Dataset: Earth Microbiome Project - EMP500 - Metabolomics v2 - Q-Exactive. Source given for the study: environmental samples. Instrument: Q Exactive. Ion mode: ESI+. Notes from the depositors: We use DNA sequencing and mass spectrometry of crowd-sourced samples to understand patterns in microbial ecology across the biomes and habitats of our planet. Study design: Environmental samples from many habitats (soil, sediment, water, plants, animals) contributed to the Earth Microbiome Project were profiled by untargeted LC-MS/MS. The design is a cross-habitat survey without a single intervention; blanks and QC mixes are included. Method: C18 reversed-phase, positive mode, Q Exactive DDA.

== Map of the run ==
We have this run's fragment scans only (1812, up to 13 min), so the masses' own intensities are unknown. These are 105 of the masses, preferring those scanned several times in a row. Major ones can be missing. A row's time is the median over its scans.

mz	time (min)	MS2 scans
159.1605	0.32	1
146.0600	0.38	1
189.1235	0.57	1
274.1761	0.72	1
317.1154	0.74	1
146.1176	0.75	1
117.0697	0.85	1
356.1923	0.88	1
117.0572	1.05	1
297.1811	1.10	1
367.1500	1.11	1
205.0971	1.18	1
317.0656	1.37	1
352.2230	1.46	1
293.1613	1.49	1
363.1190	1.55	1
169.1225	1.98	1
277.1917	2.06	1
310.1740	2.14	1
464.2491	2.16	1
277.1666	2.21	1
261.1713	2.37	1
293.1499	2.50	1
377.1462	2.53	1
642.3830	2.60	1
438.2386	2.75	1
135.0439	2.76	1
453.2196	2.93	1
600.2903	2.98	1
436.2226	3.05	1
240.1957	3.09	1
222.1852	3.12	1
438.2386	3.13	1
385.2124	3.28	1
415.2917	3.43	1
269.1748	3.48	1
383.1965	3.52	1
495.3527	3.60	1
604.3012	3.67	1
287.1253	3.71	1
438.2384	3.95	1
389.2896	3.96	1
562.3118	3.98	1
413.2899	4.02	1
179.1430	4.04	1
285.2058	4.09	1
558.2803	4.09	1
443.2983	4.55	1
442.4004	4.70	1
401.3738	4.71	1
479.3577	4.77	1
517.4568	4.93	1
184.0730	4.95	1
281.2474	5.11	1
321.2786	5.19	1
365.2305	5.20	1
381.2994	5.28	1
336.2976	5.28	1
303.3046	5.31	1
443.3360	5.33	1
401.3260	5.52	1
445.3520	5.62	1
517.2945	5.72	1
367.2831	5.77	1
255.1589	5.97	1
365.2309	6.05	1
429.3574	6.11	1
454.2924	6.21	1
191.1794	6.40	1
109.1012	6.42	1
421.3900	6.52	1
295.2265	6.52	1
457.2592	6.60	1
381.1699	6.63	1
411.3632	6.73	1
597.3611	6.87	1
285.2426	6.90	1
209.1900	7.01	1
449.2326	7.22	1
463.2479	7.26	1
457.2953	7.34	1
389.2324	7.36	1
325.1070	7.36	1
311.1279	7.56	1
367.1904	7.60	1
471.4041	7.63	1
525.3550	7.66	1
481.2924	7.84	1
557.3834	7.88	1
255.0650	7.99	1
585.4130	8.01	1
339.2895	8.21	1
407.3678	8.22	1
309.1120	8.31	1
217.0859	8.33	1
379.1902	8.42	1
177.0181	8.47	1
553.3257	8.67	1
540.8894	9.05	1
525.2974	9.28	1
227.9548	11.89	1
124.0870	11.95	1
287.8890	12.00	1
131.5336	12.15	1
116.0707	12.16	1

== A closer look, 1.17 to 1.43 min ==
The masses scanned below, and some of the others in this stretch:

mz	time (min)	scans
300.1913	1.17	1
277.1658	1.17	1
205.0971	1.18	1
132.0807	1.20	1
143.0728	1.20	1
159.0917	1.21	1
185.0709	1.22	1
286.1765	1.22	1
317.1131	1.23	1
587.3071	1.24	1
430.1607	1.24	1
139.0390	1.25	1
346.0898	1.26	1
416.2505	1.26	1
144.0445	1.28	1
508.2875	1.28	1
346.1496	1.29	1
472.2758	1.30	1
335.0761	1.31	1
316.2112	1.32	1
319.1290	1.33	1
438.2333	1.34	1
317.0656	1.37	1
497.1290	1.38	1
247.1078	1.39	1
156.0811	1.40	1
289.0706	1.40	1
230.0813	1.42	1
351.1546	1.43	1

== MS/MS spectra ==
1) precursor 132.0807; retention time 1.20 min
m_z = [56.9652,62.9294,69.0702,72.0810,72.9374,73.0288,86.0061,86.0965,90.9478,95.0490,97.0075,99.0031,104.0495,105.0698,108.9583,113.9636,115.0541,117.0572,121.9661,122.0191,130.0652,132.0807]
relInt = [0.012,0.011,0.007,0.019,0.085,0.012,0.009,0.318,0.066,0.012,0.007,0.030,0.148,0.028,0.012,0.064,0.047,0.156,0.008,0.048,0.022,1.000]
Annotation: Composition C9H10N+; not identified further.

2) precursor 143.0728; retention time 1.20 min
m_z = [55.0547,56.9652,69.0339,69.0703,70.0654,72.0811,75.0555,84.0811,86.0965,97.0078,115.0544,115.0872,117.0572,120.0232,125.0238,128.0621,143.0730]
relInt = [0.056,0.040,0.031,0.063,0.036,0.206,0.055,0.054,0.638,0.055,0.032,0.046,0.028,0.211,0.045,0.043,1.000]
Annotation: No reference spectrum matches. No formula scored well. Fragments with one fitting formula: 115.0544 C9H7+.

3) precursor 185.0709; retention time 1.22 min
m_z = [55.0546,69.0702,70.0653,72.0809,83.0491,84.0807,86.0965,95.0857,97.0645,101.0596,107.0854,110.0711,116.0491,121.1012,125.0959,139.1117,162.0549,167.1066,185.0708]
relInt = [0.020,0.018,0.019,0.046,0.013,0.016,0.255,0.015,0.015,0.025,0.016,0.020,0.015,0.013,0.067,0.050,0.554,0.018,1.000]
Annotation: Composition C11H9N2O+; not identified further. This ion alone may not settle the call.

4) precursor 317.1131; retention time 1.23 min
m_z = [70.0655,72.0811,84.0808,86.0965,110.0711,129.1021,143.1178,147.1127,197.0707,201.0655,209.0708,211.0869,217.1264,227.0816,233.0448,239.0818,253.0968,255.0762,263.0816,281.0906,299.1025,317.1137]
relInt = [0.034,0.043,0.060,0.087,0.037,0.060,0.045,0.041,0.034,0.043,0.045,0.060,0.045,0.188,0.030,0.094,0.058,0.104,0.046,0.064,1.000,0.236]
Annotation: Ion formula probably C16H17N2O5+. Confidence 0.58.
Peak formulas, by exact mass:
72.0811: C4H10N+
84.0808: C5H10N+
201.0655: C11H9N2O2+ loss of C5H8O3
209.0708: C13H9N2O+ loss of C3H8O4
211.0869: C13H11N2O+ loss of C3H6O4
227.0816: C13H11N2O2+ loss of C3H6O3
239.0818: C14H11N2O2+ loss of C2H6O3
253.0968: C15H13N2O2+ loss of CH2O2 + H2O
255.0762: C14H11N2O3+ loss of C2H6O2
263.0816: C16H11N2O2+ loss of 3 H2O
299.1025: C16H15N2O4+ loss of H2O
317.1137: C16H17N2O5+ precursor

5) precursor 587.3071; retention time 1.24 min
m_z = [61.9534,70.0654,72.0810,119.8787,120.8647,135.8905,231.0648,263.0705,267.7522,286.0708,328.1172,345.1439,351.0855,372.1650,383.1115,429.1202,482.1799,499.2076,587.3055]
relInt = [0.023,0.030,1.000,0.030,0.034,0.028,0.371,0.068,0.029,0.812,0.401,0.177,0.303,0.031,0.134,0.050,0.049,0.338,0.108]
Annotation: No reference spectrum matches. Candidate ion formulas, none certain: C30H43N4O8+ 0.10. Fragments with one fitting formula: 72.0810 C4H10N+.

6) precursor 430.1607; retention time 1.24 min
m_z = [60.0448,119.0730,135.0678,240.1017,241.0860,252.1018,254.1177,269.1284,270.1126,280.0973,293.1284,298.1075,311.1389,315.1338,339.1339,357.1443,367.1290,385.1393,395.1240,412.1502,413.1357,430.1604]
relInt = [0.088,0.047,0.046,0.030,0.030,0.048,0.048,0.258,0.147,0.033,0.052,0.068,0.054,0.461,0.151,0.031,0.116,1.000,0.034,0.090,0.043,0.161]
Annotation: Tentatively NC1Cc2ccc(O)c(c2)Oc2ccc(cc2)CC(C(=O)O)NC(=O)C(CO)NC1=O or a related isomer (C21H23N3O7, [M+H]+). Confidence 0.53.
Peak formulas, by exact mass:
60.0448: C2H6NO+
252.1018: C16H14NO2+ loss of C5H10N2O5
254.1177: C16H16NO2+ loss of C5H8N2O5
269.1284: C16H17N2O2+ loss of C5H7NO5
270.1126: C16H16NO3+ loss of C5H8N2O4
293.1284: C18H17N2O2+ loss of C3H7NO5
298.1075: C17H16NO4+ loss of C4H8N2O3
311.1389: C18H19N2O3+ loss of C3H5NO4
315.1338: C17H19N2O4+ loss of C4H5NO3
339.1339: C19H19N2O4+ loss of C2H5NO3
367.1290: C20H19N2O5+ loss of CH5NO2
385.1393: C20H21N2O6+ loss of CH3NO
412.1502: C21H22N3O6+ loss of H2O
430.1604: C21H24N3O7+ precursor

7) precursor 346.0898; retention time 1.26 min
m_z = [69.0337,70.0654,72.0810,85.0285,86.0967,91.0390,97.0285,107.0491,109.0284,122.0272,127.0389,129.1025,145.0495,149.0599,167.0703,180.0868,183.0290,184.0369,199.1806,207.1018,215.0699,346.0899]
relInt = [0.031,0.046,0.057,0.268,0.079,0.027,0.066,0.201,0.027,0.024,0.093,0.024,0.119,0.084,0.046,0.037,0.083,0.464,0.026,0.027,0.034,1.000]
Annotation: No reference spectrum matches. Candidate ion formulas, none certain: C10H21NO10P+ 0.51; C15H17NNaO7+ 0.26; C12H21KNO8+ 0.21. Assuming C10H21NO10P+: assigned ions: 184.0369 C4H11NO5P+, 183.0290 C8H7O5+, 180.0868 C6H14NO5+, 167.0703 C9H11O3+, 149.0599 C9H9O2+, 145.0495 C6H9O4+, 127.0389 C6H7O3+, 109.0284 C6H5O2+, 107.0491 C7H7O+, 97.0285 C5H5O2+, 91.0390 C3H7O3+, 85.0285 C4H5O2+, 69.0337 C4H5O+. Mass differences fit C6H10O5 to 184.0369.

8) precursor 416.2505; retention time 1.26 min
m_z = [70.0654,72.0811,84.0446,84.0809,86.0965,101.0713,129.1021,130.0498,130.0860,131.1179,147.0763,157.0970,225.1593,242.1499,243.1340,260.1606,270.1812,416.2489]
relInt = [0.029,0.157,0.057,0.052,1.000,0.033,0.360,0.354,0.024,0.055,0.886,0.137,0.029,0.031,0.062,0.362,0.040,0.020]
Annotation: C18H34N5O6+; most likely C18H33N5O6 as [M+H]+. No structure assigned. Confidence 0.98.
Peak formulas, by exact mass:
72.0811: C4H10N+
84.0446: C4H6NO+
84.0809: C5H10N+
86.0965: C5H12N+
129.1021: C6H13N2O+
130.0498: C5H8NO3+
131.1179: C6H15N2O+
147.0763: C5H11N2O3+
157.0970: C7H13N2O2+
243.1340: C11H19N2O4+ loss of C7H15N3O2
260.1606: C11H22N3O4+ loss of C7H12N2O2
270.1812: C13H24N3O3+ loss of C5H10N2O3
416.2489: C18H34N5O6+ precursor

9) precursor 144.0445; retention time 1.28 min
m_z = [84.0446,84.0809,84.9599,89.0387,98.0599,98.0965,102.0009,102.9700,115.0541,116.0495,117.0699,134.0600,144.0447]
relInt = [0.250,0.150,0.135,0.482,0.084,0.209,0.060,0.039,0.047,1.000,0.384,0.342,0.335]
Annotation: Composition C9H6NO+; not identified further. Confidence 1.00.
Structure candidates for C9H7NO2 [M+H-H2O]+, most likely first:
21% Indole-2-carboxylic acid, O=C(O)c1cc2ccccc2[nH]1
79% none of these
Peak formulas, by exact mass:
89.0387: C7H5+ loss of C2HNO
116.0495: C8H6N+ loss of CO
144.0447: C9H6NO+ precursor

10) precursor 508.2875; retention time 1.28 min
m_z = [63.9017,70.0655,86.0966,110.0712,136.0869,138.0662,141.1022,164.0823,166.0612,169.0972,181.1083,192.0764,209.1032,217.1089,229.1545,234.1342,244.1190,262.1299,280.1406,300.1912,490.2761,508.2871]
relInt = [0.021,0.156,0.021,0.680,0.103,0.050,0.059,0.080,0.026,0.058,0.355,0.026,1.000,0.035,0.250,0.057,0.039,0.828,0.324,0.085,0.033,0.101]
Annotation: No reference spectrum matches. Candidate ion formulas, none certain: C23H38N7O6+ 0.16. Fragments with one fitting formula: 169.0972 C8H13N2O2+, 141.1022 C7H13N2O+, 136.0869 C7H10N3+, 110.0712 C5H8N3+, 70.0655 C4H8N+. Commonly read as 110.0712 (histidine immonium), 70.0655 (proline immonium), though other structures fit.

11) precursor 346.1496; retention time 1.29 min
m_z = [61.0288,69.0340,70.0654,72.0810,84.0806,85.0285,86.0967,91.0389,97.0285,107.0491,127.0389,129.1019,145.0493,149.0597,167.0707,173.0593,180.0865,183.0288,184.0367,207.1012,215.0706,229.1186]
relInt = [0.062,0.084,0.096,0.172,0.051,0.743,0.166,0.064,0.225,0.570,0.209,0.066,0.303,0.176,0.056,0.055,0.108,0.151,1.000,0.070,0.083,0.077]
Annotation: Composition C15H24NO8+; not identified further. Confidence 1.00.
Peak formulas, by exact mass:
61.0288: C2H5O2+
69.0340: C4H5O+
85.0285: C4H5O2+
91.0389: C3H7O3+
97.0285: C5H5O2+
107.0491: C7H7O+
127.0389: C6H7O3+
145.0493: C6H9O4+
149.0597: C9H9O2+ loss of C6H15NO6
167.0707: C9H11O3+ loss of C6H13NO5
173.0593: C11H9O2+
180.0865: C6H14NO5+ loss of C9H10O3
183.0288: C8H7O5+ loss of C7H17NO3
184.0367: C8H8O5+•
207.1012: C12H15O3+ loss of C3H9NO5
215.0706: C13H11O3+

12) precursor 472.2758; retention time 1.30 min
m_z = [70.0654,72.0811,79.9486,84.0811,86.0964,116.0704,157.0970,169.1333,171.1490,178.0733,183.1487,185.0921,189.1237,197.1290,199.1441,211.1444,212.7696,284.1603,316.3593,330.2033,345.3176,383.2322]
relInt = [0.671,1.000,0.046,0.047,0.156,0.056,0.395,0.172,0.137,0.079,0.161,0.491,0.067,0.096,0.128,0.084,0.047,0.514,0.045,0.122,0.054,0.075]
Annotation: C21H38N5O7+; most likely C21H37N5O7 as [M+H]+. No structure assigned. Confidence 0.96.
Structure candidates for C21H37N5O7 [M+H]+, most likely first:
17% CC(NC(=O)C(NC(=O)C(NC(=O)C1CCCN1C(=O)C(N)CO)C(C)C)C(C)C)C(=O)O (in silico)
83% none of these
Peak formulas, by exact mass:
70.0654: C4H8N+
72.0811: C4H10N+
84.0811: C5H10N+
86.0964: C5H12N+
116.0704: C5H10NO2+
157.0970: C7H13N2O2+
169.1333: C9H17N2O+
171.1490: C9H19N2O+
183.1487: C10H19N2O+
185.0921: C8H13N2O3+
189.1237: C8H17N2O3+
197.1290: C10H17N2O2+
199.1441: C10H19N2O2+
211.1444: C11H19N2O2+
284.1603: C13H22N3O4+ loss of C8H16N2O3

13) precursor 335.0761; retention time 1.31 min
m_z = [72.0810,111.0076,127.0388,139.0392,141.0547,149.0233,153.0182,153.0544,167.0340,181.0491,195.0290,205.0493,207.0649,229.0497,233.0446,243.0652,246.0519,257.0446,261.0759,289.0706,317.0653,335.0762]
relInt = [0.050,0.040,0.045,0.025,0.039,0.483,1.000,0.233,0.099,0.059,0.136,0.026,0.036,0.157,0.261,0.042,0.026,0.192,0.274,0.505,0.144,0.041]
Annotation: Tentatively Hovenitin II, COc1cc(C2Oc3cc(O)cc(O)c3C(=O)C2O)cc(O)c1O or a related isomer (C16H14O8, [M+H]+). Confidence 0.51.
Structure candidates for C16H14O8 [M+H]+, most likely first:
5% Hovenitin II, COc1cc(C2Oc3cc(O)cc(O)c3C(=O)C2O)cc(O)c1O
5% COc1c(O)cc(C2Oc3cc(O)cc(O)c3C(=O)C2O)cc1O
4% COc1c(O)cc(CC2(O)Oc3cc(O)cc(O)c3C2=O)cc1O
86% none of these
Peak formulas, by exact mass:
111.0076: C5H3O3+
127.0388: C6H7O3+
149.0233: C8H5O3+ loss of C8H10O5
153.0182: C7H5O4+ loss of C9H10O4
153.0544: C8H9O3+ loss of C8H6O5
167.0340: C8H7O4+ loss of C8H8O4
181.0491: C9H9O4+ loss of C7H6O4
195.0290: C9H7O5+ loss of C7H8O3
229.0497: C13H9O4+ loss of C3H6O4
233.0446: C12H9O5+ loss of C4H6O3
243.0652: C14H11O4+ loss of C2H4O4
257.0446: C14H9O5+ loss of C2H6O3
261.0759: C14H13O5+ loss of C2H2O3
289.0706: C15H13O6+ loss of CH2O2
317.0653: C16H13O7+ loss of H2O
335.0762: C16H15O8+ precursor

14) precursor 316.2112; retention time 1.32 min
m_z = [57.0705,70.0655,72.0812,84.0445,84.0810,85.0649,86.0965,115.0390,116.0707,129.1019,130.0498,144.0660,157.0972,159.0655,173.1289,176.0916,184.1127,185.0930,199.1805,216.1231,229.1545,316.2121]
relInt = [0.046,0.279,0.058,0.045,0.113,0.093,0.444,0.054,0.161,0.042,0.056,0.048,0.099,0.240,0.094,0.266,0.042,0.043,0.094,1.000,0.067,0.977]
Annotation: C16H30NO5+; most likely C16H29NO5 as [M+H]+. No structure assigned. This scan alone may not settle the call. Confidence 0.76.
Structure candidates for C16H29NO5 [M+H]+, most likely first:
35% COC(=O)CCC(=O)OCCN1C(C)(C)CC(O)CC1(C)C
4% C=C(CC(=O)OC)OOCCN1C(C)(C)CC(O)CC1(C)C
61% none of these
Peak formulas, by exact mass:
57.0705: C4H9+
70.0655: C4H8N+
72.0812: C4H10N+
84.0445: C4H6NO+
84.0810: C5H10N+
85.0649: C5H9O+
86.0965: C5H12N+
115.0390: C5H7O3+
116.0707: C5H10NO2+
130.0498: C5H8NO3+ loss of C11H22O2
144.0660: C6H10NO3+ loss of C10H20O2
159.0655: C7H11O4+ loss of C9H19NO
176.0916: C7H14NO4+ loss of C9H16O
184.1127: C13H14N+
216.1231: C10H18NO4+ loss of C6H12O
316.2121: C16H30NO5+ precursor

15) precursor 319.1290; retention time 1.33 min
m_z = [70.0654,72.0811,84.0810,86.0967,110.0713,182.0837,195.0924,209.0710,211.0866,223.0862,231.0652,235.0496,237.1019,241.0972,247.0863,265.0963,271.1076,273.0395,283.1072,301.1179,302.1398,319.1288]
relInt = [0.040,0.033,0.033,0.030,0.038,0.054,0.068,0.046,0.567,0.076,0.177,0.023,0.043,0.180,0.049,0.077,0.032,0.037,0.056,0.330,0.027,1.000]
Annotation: C16H19N2O5+; most likely C16H18N2O5 as [M+H]+. No structure assigned. Confidence 0.96.
Structure candidates for C16H18N2O5 [M+H]+, most likely first:
16% 1-(1H-perimidin-2-yl)pentane-1,2,3,4,5-pentol, OCC(O)C(O)C(O)C(O)C1=Nc2cccc3cccc(c23)N1
13% 1-(9H-pyrido[3,4-b]indol-1-yl)pentane-1,2,3,4,5-pentol, OCC(O)C(O)C(O)C(O)c1nccc2c1[nH]c1ccccc12 (in silico)
13% 1-(1H-benzo[f]benzimidazol-2-yl)pentane-1,2,3,4,5-pentol, OCC(O)C(O)C(O)C(O)c1nc2cc3ccccc3cc2[nH]1
6% OCc1cc2c([nH]c3ccccc32)c(C(O)C(O)C(O)CO)n1
52% none of these
Peak formulas, by exact mass:
70.0654: C4H8N+
72.0811: C4H10N+
84.0810: C5H10N+
86.0967: C5H12N+
195.0924: C13H11N2+ loss of C3H8O5
209.0710: C13H9N2O+
211.0866: C13H11N2O+ loss of C3H8O4
223.0862: C14H11N2O+
231.0652: C13H11O4+ loss of C3H8N2O
237.1019: C15H13N2O+
241.0972: C14H13N2O2+ loss of C2H6O3
247.0863: C16H11N2O+
265.0963: C16H13N2O2+ loss of 3 H2O
271.1076: C15H15N2O3+ loss of CH4O2
283.1072: C16H15N2O3+ loss of 2 H2O
301.1179: C16H17N2O4+ loss of H2O
319.1288: C16H19N2O5+ precursor

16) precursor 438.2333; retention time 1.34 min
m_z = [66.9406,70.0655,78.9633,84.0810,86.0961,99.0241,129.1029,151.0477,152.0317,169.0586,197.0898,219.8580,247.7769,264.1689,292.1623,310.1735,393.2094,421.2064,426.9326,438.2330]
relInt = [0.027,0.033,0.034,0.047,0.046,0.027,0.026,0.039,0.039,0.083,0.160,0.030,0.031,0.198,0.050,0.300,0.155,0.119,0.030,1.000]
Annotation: Comes out with scan 8, and the two masses fit one molecule, C18H33N5O6, as [M+H]+ there and [M+Na]+ here. Without that clue: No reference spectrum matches. No formula scored well. Mass differences fit NH3 to 421.2064. Fragments with one fitting formula: 86.0961 C5H12N+, 84.0810 C5H10N+, 70.0655 C4H8N+. Commonly read as 86.0961 (leucine or isoleucine immonium), 84.0810 (lysine or pipecolate immonium), though other structures fit.

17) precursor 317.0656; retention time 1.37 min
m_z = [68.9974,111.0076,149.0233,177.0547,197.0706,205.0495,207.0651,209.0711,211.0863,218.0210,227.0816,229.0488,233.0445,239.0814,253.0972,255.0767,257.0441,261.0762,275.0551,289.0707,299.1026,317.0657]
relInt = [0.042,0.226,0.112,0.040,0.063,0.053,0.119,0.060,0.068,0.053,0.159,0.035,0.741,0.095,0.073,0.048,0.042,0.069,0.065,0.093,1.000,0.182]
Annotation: Comes out with scan 13, and the two masses fit one molecule, C16H14O8, as [M+H]+ there and [M+H-H2O]+ here. So this ion is probably C16H13O7+.

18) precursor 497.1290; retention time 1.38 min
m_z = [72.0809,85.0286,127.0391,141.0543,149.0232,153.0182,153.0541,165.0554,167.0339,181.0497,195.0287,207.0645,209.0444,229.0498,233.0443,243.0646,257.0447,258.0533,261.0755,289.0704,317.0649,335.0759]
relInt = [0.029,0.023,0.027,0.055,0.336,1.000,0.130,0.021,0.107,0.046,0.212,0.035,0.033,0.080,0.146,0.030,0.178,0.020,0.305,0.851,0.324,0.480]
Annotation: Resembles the [M+H]+ spectrum of Taxifolin 7-glucoside (O=C1c2c(O)cc(OC3OC(CO)C(O)C(O)C3O)cc2OC(c2ccc(O)c(O)c2)C1O, m/z 467.1184); the precursor differs by +CH2O. So [M+H]+ of C22H24O13. The link is tentative.
Peak formulas, by exact mass:
141.0543: C7H9O3+
149.0232: C8H5O3+
153.0182: C7H5O4+
153.0541: C8H9O3+
167.0339: C8H7O4+
195.0287: C9H7O5+
243.0646: C14H11O4+
261.0755: C14H13O5+
289.0704: C15H13O6+
317.0649: C16H13O7+ loss of C6H12O6
335.0759: C16H15O8+ loss of C6H10O5

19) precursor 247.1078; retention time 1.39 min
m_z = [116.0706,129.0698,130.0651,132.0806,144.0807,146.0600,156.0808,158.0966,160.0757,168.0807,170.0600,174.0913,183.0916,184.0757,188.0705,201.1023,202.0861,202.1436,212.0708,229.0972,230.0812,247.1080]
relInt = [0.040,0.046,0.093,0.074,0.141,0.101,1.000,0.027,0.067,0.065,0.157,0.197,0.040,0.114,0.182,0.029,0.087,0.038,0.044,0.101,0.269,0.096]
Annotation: C13H15N2O3+; most likely C13H14N2O3 as [M+H]+. No structure assigned. Confidence 0.94.
Structure candidates for C13H14N2O3 [M+H]+, most likely first:
43% O=C(O)C1Cc2c([nH]c3ccccc23)C(CO)N1
4% 2-amino-5-(1H-indol-3-yl)-4-oxopentanoic acid, NC(CC(=O)Cc1c[nH]c2ccccc12)C(=O)O
53% none of these
Peak formulas, by exact mass:
129.0698: C10H9+ loss of C3H6N2O3
130.0651: C9H8N+ loss of C4H7NO3
132.0806: C9H10N+ loss of C4H5NO3
144.0807: C10H10N+ loss of C3H5NO3
146.0600: C9H8NO+ loss of C4H7NO2
156.0808: C11H10N+ loss of C2H5NO3
160.0757: C10H10NO+ loss of C3H5NO2
168.0807: C12H10N+ loss of CH5NO3
170.0600: C11H8NO+ loss of C2H7NO2
174.0913: C11H12NO+ loss of C2H3NO2
184.0757: C12H10NO+ loss of CH5NO2
188.0705: C11H10NO2+ loss of C2H5NO
202.0861: C12H12NO2+ loss of CH3NO
212.0708: C13H10NO2+ loss of H2O + NH3
229.0972: C13H13N2O2+ loss of H2O
230.0812: C13H12NO3+ loss of NH3
247.1080: C13H15N2O3+ precursor

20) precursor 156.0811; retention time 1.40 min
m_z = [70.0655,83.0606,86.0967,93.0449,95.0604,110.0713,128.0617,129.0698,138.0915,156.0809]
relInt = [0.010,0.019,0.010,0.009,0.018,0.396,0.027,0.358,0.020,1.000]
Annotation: Ion formula probably C11H10N+.

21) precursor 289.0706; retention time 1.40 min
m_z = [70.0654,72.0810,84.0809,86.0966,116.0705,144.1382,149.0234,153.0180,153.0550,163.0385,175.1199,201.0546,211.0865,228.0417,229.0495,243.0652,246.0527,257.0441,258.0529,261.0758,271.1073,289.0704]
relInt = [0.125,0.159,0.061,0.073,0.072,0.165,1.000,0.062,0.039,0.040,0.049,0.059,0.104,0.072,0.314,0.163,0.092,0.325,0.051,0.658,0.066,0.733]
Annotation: The ion is best explained as C15H13O6+.
Peak formulas, by exact mass:
149.0234: C8H5O3+ loss of C7H8O3
153.0180: C7H5O4+ loss of C8H8O2
163.0385: C9H7O3+ loss of C6H6O3
201.0546: C12H9O3+ loss of C3H4O3
229.0495: C13H9O4+ loss of C2H4O2
243.0652: C14H11O4+ loss of CH2O2
257.0441: C14H9O5+ loss of CH4O
261.0758: C14H13O5+ loss of CO
289.0704: C15H13O6+ precursor

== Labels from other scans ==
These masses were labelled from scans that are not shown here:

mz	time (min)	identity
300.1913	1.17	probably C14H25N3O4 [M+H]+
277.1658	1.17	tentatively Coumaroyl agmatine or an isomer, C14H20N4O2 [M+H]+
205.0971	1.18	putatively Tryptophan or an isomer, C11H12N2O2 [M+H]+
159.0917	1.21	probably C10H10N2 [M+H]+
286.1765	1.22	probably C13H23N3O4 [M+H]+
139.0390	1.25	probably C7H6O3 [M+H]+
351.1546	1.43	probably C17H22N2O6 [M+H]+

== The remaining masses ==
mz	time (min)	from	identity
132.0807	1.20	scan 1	probably C9H10N+
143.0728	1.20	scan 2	unknown
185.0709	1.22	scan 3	probably C11H9N2O+
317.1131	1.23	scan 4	tentatively C16H17N2O5+
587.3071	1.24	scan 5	unknown
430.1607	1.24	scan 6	tentatively NC1Cc2ccc(O)c(c2)Oc2ccc(cc2)CC(C(=O)O)NC(=O)C(CO)NC1=O or an isomer, C21H23N3O7 [M+H]+
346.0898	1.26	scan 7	unknown
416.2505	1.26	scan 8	probably C18H33N5O6 [M+H]+
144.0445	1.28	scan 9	C9H6NO+
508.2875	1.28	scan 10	unknown
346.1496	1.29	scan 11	C15H24NO8+
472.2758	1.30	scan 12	probably C21H37N5O7 [M+H]+
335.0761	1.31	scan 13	tentatively Hovenitin II or an isomer, C16H14O8 [M+H]+
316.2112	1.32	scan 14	probably C16H29NO5 [M+H]+
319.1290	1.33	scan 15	probably C16H18N2O5 [M+H]+
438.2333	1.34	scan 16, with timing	probably [M+Na]+ of the molecule that gives 416.2505 (C18H33N5O6)
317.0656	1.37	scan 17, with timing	probably [M+H-H2O]+ of the molecule that gives 335.0761 (tentatively Hovenitin II or an isomer)
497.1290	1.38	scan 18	probably C22H24O13 [M+H]+
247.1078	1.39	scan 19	probably C13H14N2O3 [M+H]+
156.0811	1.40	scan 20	tentatively C11H10N+
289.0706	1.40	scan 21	C15H13O6+
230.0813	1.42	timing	probably [M+H-NH3]+ of the molecule that gives 247.1078 (C13H14N2O3)

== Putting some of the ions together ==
- At 1.26 min, 2 masses probably come from one molecule, C18H33N5O6: 416.2505 [M+H]+ and 438.2333 [M+Na]+.
- At 1.31 min, 2 masses probably come from one molecule, tentatively Hovenitin II or an isomer (C16H14O8): 335.0761 [M+H]+ and 317.0656 [M+H-H2O]+.
- At 1.39 min, 2 masses probably come from one molecule, C13H14N2O3: 247.1078 [M+H]+ and 230.0813 [M+H-NH3]+.